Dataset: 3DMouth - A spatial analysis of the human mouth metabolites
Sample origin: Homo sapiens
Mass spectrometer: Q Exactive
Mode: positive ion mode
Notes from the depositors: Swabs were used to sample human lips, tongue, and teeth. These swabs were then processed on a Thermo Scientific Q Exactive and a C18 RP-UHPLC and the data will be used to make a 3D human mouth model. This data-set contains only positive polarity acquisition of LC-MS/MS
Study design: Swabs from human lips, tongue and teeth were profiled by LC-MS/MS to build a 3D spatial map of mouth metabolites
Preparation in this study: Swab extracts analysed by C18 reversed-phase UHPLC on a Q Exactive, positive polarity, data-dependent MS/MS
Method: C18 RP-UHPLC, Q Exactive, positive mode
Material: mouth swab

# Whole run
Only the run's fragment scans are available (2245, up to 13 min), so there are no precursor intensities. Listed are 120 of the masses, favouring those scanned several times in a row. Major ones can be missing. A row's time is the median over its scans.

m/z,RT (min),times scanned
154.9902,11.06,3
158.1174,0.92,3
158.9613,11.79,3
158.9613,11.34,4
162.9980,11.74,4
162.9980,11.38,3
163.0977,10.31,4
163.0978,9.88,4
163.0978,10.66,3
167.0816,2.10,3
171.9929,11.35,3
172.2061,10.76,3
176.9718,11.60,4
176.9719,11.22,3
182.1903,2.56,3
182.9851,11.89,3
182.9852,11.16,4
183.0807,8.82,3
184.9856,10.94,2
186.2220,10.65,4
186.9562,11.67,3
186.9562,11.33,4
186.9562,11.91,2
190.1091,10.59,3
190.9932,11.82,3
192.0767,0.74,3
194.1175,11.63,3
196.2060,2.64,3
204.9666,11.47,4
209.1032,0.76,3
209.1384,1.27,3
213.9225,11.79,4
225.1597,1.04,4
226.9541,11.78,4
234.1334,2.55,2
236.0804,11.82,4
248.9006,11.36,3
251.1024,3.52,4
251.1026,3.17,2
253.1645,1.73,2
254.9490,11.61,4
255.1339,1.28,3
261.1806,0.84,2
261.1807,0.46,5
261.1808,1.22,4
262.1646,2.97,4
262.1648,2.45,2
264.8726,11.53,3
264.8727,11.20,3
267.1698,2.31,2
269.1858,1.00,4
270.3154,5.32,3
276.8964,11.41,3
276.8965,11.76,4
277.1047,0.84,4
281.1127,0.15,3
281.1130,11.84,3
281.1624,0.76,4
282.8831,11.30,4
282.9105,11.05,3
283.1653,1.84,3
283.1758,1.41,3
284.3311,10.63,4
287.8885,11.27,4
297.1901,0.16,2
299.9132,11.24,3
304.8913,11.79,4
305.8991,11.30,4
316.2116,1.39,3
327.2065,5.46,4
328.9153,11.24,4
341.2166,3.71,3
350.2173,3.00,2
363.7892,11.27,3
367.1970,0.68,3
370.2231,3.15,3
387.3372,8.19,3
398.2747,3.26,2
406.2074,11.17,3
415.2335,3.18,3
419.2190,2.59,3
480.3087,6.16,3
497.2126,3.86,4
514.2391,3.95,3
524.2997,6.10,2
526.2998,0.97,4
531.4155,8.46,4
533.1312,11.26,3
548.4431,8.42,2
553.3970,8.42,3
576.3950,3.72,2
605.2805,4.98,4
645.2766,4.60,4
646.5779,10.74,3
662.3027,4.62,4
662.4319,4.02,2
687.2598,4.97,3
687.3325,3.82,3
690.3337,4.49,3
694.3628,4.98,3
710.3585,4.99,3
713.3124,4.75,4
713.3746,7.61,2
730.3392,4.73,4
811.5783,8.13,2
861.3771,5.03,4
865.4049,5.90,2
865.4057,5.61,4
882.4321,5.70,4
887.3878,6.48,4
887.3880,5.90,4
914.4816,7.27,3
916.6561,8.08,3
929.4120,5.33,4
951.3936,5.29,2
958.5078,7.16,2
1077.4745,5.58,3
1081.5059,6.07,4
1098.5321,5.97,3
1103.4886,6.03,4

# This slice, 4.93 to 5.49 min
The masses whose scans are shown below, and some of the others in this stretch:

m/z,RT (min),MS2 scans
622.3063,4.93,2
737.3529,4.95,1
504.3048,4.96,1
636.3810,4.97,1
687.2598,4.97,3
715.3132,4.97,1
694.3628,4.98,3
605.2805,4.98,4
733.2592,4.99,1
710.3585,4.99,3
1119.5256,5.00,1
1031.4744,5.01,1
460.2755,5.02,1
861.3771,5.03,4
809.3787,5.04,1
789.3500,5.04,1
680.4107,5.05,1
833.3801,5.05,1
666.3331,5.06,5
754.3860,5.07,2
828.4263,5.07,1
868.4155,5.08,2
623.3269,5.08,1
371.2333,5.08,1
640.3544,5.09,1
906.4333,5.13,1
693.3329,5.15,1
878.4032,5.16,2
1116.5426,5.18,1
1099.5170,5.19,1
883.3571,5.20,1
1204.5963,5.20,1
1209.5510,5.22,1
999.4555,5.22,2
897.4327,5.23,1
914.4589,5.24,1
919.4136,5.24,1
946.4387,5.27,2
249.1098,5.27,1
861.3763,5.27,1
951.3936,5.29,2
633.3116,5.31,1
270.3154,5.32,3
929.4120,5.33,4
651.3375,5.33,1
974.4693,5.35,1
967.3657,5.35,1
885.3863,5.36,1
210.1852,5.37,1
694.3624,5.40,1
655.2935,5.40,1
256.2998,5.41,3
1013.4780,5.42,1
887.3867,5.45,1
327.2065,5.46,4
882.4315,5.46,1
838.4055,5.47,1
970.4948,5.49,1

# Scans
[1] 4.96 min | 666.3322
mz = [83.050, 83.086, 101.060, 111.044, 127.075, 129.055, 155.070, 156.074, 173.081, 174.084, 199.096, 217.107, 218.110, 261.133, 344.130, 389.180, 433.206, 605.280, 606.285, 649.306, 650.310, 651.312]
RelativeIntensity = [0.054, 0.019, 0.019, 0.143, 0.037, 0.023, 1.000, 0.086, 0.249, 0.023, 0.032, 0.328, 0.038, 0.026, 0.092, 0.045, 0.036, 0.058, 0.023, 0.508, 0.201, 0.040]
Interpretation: C30H52NO15+; most likely C30H48O15 as [M+NH4]+. No structure assigned.
Fragment ions:
649.306 = C30H49O15+ loss of NH3
605.280 = C28H45O14+ loss of C2H7NO
389.180 = C18H29O9+
344.130 = C22H18NO3+
217.107 = C10H17O5+
111.044 = C6H7O2+
83.050 = C5H7O+
Structure candidates for C30H48O15 [M+NH4]+, most likely first:
O=C1CCCCC(=O)OCCOCCOC(=O)CCCCC(=O)OCCOCCOC(=O)CCCCC(=O)OCCOCCO1 (in silico) 0.21
other 0.79

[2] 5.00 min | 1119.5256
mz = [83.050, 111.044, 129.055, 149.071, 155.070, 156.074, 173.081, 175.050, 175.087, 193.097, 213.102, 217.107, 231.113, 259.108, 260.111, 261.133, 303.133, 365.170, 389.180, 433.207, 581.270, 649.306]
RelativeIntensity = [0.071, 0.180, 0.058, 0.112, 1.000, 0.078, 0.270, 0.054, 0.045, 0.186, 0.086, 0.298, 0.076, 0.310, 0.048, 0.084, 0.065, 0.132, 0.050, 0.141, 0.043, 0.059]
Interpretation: Low-mass fragments fit 111.044 C6H7O2+, 83.050 C5H7O+.

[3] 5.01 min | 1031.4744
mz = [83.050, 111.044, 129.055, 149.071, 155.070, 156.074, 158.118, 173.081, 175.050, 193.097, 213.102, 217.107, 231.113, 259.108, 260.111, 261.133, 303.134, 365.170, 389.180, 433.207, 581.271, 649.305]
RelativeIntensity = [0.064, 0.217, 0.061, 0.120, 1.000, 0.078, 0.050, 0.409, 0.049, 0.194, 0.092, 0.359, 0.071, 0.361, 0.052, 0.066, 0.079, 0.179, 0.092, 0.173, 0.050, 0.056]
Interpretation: Low-mass fragments fit 111.044 C6H7O2+, 83.050 C5H7O+.

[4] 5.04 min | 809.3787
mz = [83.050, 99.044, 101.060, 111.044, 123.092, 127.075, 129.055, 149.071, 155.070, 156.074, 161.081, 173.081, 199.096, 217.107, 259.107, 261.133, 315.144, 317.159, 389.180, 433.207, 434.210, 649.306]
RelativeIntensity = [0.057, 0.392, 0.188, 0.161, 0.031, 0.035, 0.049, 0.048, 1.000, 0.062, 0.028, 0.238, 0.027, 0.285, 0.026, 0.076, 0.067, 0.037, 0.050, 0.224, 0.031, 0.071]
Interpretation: Tentative composition C37H61O19+. This ion alone may not settle the call.
Fragment ions:
649.306 = C30H49O15+
433.207 = C20H33O10+
389.180 = C18H29O9+
315.144 = C15H23O7+
261.133 = C12H21O6+
217.107 = C10H17O5+
129.055 = C6H9O3+
111.044 = C6H7O2+
101.060 = C5H9O2+
99.044 = C5H7O2+
83.050 = C5H7O+

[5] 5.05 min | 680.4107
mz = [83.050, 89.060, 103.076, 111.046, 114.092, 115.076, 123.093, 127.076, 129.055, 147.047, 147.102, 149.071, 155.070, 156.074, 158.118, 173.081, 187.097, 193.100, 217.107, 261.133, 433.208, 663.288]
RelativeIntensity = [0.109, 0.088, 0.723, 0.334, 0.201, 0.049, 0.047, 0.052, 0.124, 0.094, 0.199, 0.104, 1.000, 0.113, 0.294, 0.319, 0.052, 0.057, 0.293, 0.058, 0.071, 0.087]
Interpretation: Low-mass fragments fit 127.076 C7H11O2+, 114.092 C6H12NO+, 103.076 C5H11O2+, 89.060 C4H9O2+, 83.050 C5H7O+.

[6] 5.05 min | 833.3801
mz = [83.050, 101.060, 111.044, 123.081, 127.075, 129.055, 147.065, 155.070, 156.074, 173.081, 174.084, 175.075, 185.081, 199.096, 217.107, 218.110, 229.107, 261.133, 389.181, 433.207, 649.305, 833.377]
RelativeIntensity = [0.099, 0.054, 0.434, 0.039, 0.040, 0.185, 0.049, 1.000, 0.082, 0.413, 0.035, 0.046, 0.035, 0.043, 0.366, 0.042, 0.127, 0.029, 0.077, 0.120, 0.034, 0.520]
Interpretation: Low-mass fragments fit 111.044 C6H7O2+, 101.060 C5H9O2+, 83.050 C5H7O+.

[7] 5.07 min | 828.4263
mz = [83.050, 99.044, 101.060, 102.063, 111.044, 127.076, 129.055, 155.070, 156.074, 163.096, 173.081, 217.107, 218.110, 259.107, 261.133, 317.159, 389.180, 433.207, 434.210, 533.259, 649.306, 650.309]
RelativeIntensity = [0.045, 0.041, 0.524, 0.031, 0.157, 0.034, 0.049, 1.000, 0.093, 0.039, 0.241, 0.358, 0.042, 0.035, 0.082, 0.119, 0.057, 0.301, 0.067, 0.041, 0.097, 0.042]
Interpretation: Low-mass fragments fit 111.044 C6H7O2+, 101.060 C5H9O2+.

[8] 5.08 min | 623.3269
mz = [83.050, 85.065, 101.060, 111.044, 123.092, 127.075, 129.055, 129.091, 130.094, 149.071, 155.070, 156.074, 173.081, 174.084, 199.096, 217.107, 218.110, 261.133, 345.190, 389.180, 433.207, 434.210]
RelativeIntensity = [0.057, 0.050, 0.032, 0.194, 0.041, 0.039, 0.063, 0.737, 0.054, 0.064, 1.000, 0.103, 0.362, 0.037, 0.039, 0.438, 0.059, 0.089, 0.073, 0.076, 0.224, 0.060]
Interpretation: Composition C29H51O14+; not identified further. This ion alone may not settle the call.
Fragment ions:
433.207 = C20H33O10+
389.180 = C18H29O9+
345.190 = C17H29O7+
261.133 = C12H21O6+
217.107 = C10H17O5+
129.091 = C7H13O2+
129.055 = C6H9O3+
111.044 = C6H7O2+
85.065 = C5H9O+
83.050 = C5H7O+

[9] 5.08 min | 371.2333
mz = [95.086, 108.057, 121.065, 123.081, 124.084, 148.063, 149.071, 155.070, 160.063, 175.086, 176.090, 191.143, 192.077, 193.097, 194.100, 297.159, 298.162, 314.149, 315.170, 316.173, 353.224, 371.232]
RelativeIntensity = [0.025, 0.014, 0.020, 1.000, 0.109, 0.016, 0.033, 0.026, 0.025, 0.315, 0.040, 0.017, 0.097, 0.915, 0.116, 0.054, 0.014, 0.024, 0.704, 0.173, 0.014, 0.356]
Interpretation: C22H31N2O3+; most likely C22H30N2O3 as [M+H]+. No structure assigned.
Fragment ions:
371.232 = C22H31N2O3+ (precursor)
315.170 = C18H23N2O3+ loss of C4H8
297.159 = C18H21N2O2+ loss of C4H10O
193.097 = C10H13N2O2+
175.086 = C10H11N2O+
123.081 = C8H11O+

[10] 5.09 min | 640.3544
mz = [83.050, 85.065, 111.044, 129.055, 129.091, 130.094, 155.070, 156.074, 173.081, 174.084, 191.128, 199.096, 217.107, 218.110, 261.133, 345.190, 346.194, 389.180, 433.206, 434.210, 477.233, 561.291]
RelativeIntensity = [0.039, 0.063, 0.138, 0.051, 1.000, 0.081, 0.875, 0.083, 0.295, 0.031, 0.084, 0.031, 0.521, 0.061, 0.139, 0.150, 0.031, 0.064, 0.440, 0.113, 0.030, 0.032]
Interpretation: C29H54NO14+; most likely C29H50O14 as [M+NH4]+. No structure assigned.
Fragment ions:
433.206 = C20H33O10+
389.180 = C18H29O9+
345.190 = C17H29O7+
261.133 = C12H21O6+
217.107 = C10H17O5+
191.128 = C9H19O4+
129.091 = C7H13O2+
129.055 = C6H9O3+
111.044 = C6H7O2+
85.065 = C5H9O+

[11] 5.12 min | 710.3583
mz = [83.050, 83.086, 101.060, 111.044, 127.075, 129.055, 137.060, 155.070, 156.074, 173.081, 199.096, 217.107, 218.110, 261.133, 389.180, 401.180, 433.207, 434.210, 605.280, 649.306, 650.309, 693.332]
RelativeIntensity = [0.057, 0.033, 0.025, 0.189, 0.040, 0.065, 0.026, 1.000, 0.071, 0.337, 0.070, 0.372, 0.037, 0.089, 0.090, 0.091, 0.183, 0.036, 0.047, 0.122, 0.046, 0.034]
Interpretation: C32H56NO16+; most likely C32H52O16 as [M+NH4]+. No structure assigned.
Fragment ions:
649.306 = C30H49O15+ loss of C2H7NO
605.280 = C28H45O14+
433.207 = C20H33O10+
401.180 = C19H29O9+
389.180 = C18H29O9+
261.133 = C12H21O6+
217.107 = C10H17O5+
199.096 = C10H15O4+
129.055 = C6H9O3+
111.044 = C6H7O2+
83.050 = C5H7O+

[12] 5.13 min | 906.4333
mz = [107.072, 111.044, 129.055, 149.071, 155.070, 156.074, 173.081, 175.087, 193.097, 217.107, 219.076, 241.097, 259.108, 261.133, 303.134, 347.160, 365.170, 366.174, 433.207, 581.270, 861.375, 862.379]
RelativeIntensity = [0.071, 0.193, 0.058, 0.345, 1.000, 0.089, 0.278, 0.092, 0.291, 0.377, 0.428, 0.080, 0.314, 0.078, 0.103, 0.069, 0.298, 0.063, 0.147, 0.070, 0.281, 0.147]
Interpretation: Losses from the precursor: C2H7N to 861.375. Low-mass fragments fit 129.055 C6H9O3+, 111.044 C6H7O2+.

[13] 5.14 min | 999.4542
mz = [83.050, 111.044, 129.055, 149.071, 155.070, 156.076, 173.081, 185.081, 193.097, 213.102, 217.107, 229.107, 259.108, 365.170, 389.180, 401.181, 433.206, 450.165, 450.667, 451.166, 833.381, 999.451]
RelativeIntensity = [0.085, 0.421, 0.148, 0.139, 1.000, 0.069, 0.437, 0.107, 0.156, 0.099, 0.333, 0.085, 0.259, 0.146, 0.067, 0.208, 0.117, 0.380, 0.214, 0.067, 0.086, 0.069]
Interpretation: Low-mass fragments fit 111.044 C6H7O2+, 83.050 C5H7O+.

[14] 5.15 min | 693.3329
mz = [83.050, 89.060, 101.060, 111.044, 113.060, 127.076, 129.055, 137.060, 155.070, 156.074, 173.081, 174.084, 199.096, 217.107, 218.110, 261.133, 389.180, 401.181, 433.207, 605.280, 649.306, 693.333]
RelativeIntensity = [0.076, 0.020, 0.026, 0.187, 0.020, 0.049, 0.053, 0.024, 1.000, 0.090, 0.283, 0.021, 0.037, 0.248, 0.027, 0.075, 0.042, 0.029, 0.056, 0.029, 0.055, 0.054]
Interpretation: C32H53O16+; most likely C32H52O16 as [M+H]+. No structure assigned.
Fragment ions:
693.333 = C32H53O16+ (precursor)
649.306 = C30H49O15+ loss of C2H4O
433.207 = C20H33O10+
389.180 = C18H29O9+
261.133 = C12H21O6+
217.107 = C10H17O5+
129.055 = C6H9O3+
127.076 = C7H11O2+
111.044 = C6H7O2+
83.050 = C5H7O+

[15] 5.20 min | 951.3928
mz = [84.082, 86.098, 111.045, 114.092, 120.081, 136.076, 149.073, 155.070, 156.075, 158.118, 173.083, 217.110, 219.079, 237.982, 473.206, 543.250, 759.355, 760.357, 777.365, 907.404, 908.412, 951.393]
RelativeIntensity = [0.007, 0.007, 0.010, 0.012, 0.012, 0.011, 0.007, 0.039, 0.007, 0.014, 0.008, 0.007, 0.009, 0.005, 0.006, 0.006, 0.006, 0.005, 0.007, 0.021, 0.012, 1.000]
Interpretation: Losses from the precursor: CO2 to 907.404. Low-mass fragments fit 120.081 C8H10N+, 114.092 C6H12NO+, 111.045 C6H7O2+. Often a marker: 120.081 (phenylalanine immonium); isomers are possible.

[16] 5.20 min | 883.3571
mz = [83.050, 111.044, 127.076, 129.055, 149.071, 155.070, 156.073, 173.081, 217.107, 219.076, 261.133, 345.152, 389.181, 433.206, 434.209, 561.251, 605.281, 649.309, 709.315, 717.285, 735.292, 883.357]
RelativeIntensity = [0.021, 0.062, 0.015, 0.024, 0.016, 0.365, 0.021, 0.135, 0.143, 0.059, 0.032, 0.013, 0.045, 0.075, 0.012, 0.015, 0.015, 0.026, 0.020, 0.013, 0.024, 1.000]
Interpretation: Low-mass fragments fit 111.044 C6H7O2+, 83.050 C5H7O+.

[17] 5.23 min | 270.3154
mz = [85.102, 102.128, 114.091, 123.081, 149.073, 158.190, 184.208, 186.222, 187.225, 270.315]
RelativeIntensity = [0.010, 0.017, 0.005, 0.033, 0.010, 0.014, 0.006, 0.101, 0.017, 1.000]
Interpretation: Composition C18H40N+; not identified further.
Fragment ions:
270.315 = C18H40N+ (precursor)
186.222 = C12H28N+ loss of C6H12
158.190 = C10H24N+
102.128 = C6H16N+
85.102 = C6H13+

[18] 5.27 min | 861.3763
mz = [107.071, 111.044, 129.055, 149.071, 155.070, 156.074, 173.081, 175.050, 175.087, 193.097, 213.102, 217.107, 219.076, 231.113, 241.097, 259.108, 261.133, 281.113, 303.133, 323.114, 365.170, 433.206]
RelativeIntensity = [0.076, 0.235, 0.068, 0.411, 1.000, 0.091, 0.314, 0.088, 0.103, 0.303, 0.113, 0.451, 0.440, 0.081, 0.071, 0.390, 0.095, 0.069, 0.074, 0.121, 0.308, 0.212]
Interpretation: Low-mass fragments fit 111.044 C6H7O2+, 107.071 C4H11O3+.

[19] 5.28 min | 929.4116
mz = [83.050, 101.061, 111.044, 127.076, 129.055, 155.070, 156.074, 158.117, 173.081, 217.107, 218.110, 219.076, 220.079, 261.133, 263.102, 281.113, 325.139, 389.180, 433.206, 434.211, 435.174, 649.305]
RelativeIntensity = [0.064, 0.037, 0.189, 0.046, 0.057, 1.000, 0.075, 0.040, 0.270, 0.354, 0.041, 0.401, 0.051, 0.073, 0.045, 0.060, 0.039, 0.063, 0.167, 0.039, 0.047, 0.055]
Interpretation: Low-mass fragments fit 111.044 C6H7O2+, 83.050 C5H7O+.

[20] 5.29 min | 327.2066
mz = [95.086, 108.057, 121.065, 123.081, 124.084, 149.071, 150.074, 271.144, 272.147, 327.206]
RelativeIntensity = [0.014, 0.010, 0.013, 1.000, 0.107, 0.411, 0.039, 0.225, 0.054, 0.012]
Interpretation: C20H27N2O2+; most likely C20H26N2O2 as [M+H]+. No structure assigned. Likely class: Benzene and substituted derivatives.
Fragment ions:
327.206 = C20H27N2O2+ (precursor)
271.144 = C16H19N2O2+ loss of C4H8
149.071 = C8H9N2O+
123.081 = C8H11O+

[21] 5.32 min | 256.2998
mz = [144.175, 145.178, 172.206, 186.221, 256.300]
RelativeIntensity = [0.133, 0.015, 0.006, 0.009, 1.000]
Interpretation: Composition C17H38N+; not identified further.
Fragment ions:
256.300 = C17H38N+ (precursor)
186.221 = C12H28N+ loss of C5H10
172.206 = C11H26N+ loss of C6H12
144.175 = C9H22N+

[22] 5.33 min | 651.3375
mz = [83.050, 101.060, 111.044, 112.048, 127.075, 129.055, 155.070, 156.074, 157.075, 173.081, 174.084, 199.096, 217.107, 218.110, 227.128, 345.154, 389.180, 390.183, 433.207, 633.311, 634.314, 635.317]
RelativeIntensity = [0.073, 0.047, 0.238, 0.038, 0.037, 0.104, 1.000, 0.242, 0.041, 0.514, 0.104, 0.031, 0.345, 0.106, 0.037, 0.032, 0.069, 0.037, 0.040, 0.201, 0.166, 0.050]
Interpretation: Losses from the precursor: NH3 to 634.314. Low-mass fragments fit 111.044 C6H7O2+, 83.050 C5H7O+.

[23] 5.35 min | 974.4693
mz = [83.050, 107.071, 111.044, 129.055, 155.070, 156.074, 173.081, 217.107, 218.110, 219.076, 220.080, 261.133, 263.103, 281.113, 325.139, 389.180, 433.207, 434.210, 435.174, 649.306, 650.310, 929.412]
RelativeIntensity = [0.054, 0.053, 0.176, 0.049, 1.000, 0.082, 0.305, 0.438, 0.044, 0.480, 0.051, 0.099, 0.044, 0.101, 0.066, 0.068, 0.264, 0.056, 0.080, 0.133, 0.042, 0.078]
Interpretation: Low-mass fragments fit 111.044 C6H7O2+, 107.071 C4H11O3+, 83.050 C5H7O+.

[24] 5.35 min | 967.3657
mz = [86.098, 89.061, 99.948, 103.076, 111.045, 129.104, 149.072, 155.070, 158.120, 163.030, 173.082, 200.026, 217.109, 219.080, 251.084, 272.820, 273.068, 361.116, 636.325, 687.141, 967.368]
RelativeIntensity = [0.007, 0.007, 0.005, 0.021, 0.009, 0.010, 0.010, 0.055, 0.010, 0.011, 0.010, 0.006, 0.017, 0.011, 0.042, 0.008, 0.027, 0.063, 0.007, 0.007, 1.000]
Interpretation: Low-mass fragments fit 111.045 C6H7O2+, 103.076 C5H11O2+.

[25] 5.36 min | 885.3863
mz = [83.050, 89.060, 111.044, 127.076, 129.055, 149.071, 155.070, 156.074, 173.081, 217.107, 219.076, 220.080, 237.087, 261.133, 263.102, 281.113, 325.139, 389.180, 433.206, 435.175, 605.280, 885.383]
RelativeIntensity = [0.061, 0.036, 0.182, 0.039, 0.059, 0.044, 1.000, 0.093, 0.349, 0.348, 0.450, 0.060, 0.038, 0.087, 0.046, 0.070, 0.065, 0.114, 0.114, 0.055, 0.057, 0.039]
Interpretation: Low-mass fragments fit 111.044 C6H7O2+, 83.050 C5H7O+.

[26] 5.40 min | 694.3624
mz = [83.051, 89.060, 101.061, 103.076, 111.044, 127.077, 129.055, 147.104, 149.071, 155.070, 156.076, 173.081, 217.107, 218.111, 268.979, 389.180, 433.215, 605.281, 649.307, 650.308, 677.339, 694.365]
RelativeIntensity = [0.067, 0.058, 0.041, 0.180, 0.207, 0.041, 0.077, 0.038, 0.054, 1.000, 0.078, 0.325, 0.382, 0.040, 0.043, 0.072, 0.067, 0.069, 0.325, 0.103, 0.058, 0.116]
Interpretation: Losses from the precursor: C2H7N to 649.307. Low-mass fragments fit 129.055 C6H9O3+, 111.044 C6H7O2+, 103.076 C5H11O2+, 89.060 C4H9O2+.

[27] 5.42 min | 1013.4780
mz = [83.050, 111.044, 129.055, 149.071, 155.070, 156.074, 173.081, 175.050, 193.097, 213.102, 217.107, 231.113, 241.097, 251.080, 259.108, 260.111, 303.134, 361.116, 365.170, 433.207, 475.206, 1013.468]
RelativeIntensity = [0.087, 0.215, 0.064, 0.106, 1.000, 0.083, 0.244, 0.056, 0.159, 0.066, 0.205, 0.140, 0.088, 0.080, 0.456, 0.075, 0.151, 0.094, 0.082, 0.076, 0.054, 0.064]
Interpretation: Low-mass fragments fit 111.044 C6H7O2+, 83.050 C5H7O+.

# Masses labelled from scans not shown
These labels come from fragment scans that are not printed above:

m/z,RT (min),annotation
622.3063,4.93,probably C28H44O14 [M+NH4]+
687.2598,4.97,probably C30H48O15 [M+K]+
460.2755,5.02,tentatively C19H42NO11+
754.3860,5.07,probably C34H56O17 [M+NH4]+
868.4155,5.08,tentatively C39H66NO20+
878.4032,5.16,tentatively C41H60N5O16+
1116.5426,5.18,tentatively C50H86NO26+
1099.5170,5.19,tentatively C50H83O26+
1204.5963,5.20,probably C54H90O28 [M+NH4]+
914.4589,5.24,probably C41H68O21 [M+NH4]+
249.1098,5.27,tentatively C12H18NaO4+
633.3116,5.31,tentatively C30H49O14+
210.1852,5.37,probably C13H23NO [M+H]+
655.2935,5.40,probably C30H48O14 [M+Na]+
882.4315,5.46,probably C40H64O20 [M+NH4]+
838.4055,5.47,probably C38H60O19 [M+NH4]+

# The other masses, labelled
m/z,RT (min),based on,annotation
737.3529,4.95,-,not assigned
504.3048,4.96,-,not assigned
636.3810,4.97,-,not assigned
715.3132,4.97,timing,probably [M+Na]+ of the molecule that gives 710.3585 (C32H52O16)
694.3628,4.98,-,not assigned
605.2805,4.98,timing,probably [M+H]+ of the molecule that gives 622.3063 (C28H44O14)
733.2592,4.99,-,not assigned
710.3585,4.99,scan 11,probably C32H52O16 [M+NH4]+
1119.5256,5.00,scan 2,not assigned
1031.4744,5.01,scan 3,not assigned
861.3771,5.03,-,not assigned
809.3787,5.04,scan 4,tentatively C37H61O19+
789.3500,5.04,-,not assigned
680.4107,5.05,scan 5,not assigned
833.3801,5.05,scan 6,not assigned
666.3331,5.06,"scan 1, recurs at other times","probably C30H48O15 [M+NH4]+ (perhaps background, or a peak's tail)"
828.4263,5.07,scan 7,not assigned
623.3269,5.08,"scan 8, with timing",probably [M+H]+ of the molecule that gives 640.3544 (C29H50O14)
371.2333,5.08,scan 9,probably C22H30N2O3 [M+H]+
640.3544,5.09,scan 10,probably C29H50O14 [M+NH4]+
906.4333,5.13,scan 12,not assigned
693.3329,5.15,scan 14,probably C32H52O16 [M+H]+
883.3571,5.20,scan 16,not assigned
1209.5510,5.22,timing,probably [M+Na]+ of the molecule that gives 1204.5963 (C54H90O28)
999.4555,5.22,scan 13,not assigned
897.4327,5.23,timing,probably [M+H]+ of the molecule that gives 914.4589 (C41H68O21)
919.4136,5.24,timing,probably [M+Na]+ of the molecule that gives 914.4589 (C41H68O21)
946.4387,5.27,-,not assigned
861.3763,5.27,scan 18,not assigned
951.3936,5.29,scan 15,not assigned
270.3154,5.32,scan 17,C18H40N+
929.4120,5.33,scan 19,not assigned
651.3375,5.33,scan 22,not assigned
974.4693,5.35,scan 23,not assigned
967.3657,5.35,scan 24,not assigned
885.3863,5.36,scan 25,not assigned
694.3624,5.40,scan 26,not assigned
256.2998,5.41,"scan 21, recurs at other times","C17H38N+ (perhaps background, or a peak's tail)"
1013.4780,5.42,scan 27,not assigned
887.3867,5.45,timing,probably [M+Na]+ of the molecule that gives 882.4315 (C40H64O20)
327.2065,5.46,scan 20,probably C20H26N2O2 [M+H]+
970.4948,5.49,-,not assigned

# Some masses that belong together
- At 4.93 min, 2 masses probably come from one molecule, C28H44O14: 622.3063 [M+NH4]+ and 605.2805 [M+H]+.
- At 4.99 min, 2 masses probably come from one molecule, C32H52O16: 710.3585 [M+NH4]+ and 715.3132 [M+Na]+.
- At 5.09 min, 2 masses probably come from one molecule, C29H50O14: 640.3544 [M+NH4]+ and 623.3269 [M+H]+.
- At 5.20 min, 2 masses probably come from one molecule, C54H90O28: 1204.5963 [M+NH4]+ and 1209.5510 [M+Na]+.
- At 5.24 min, 3 masses probably come from one molecule, C41H68O21: 914.4589 [M+NH4]+, 897.4327 [M+H]+ and 919.4136 [M+Na]+.
- At 5.46 min, 2 masses probably come from one molecule, C40H64O20: 882.4315 [M+NH4]+ and 887.3867 [M+Na]+.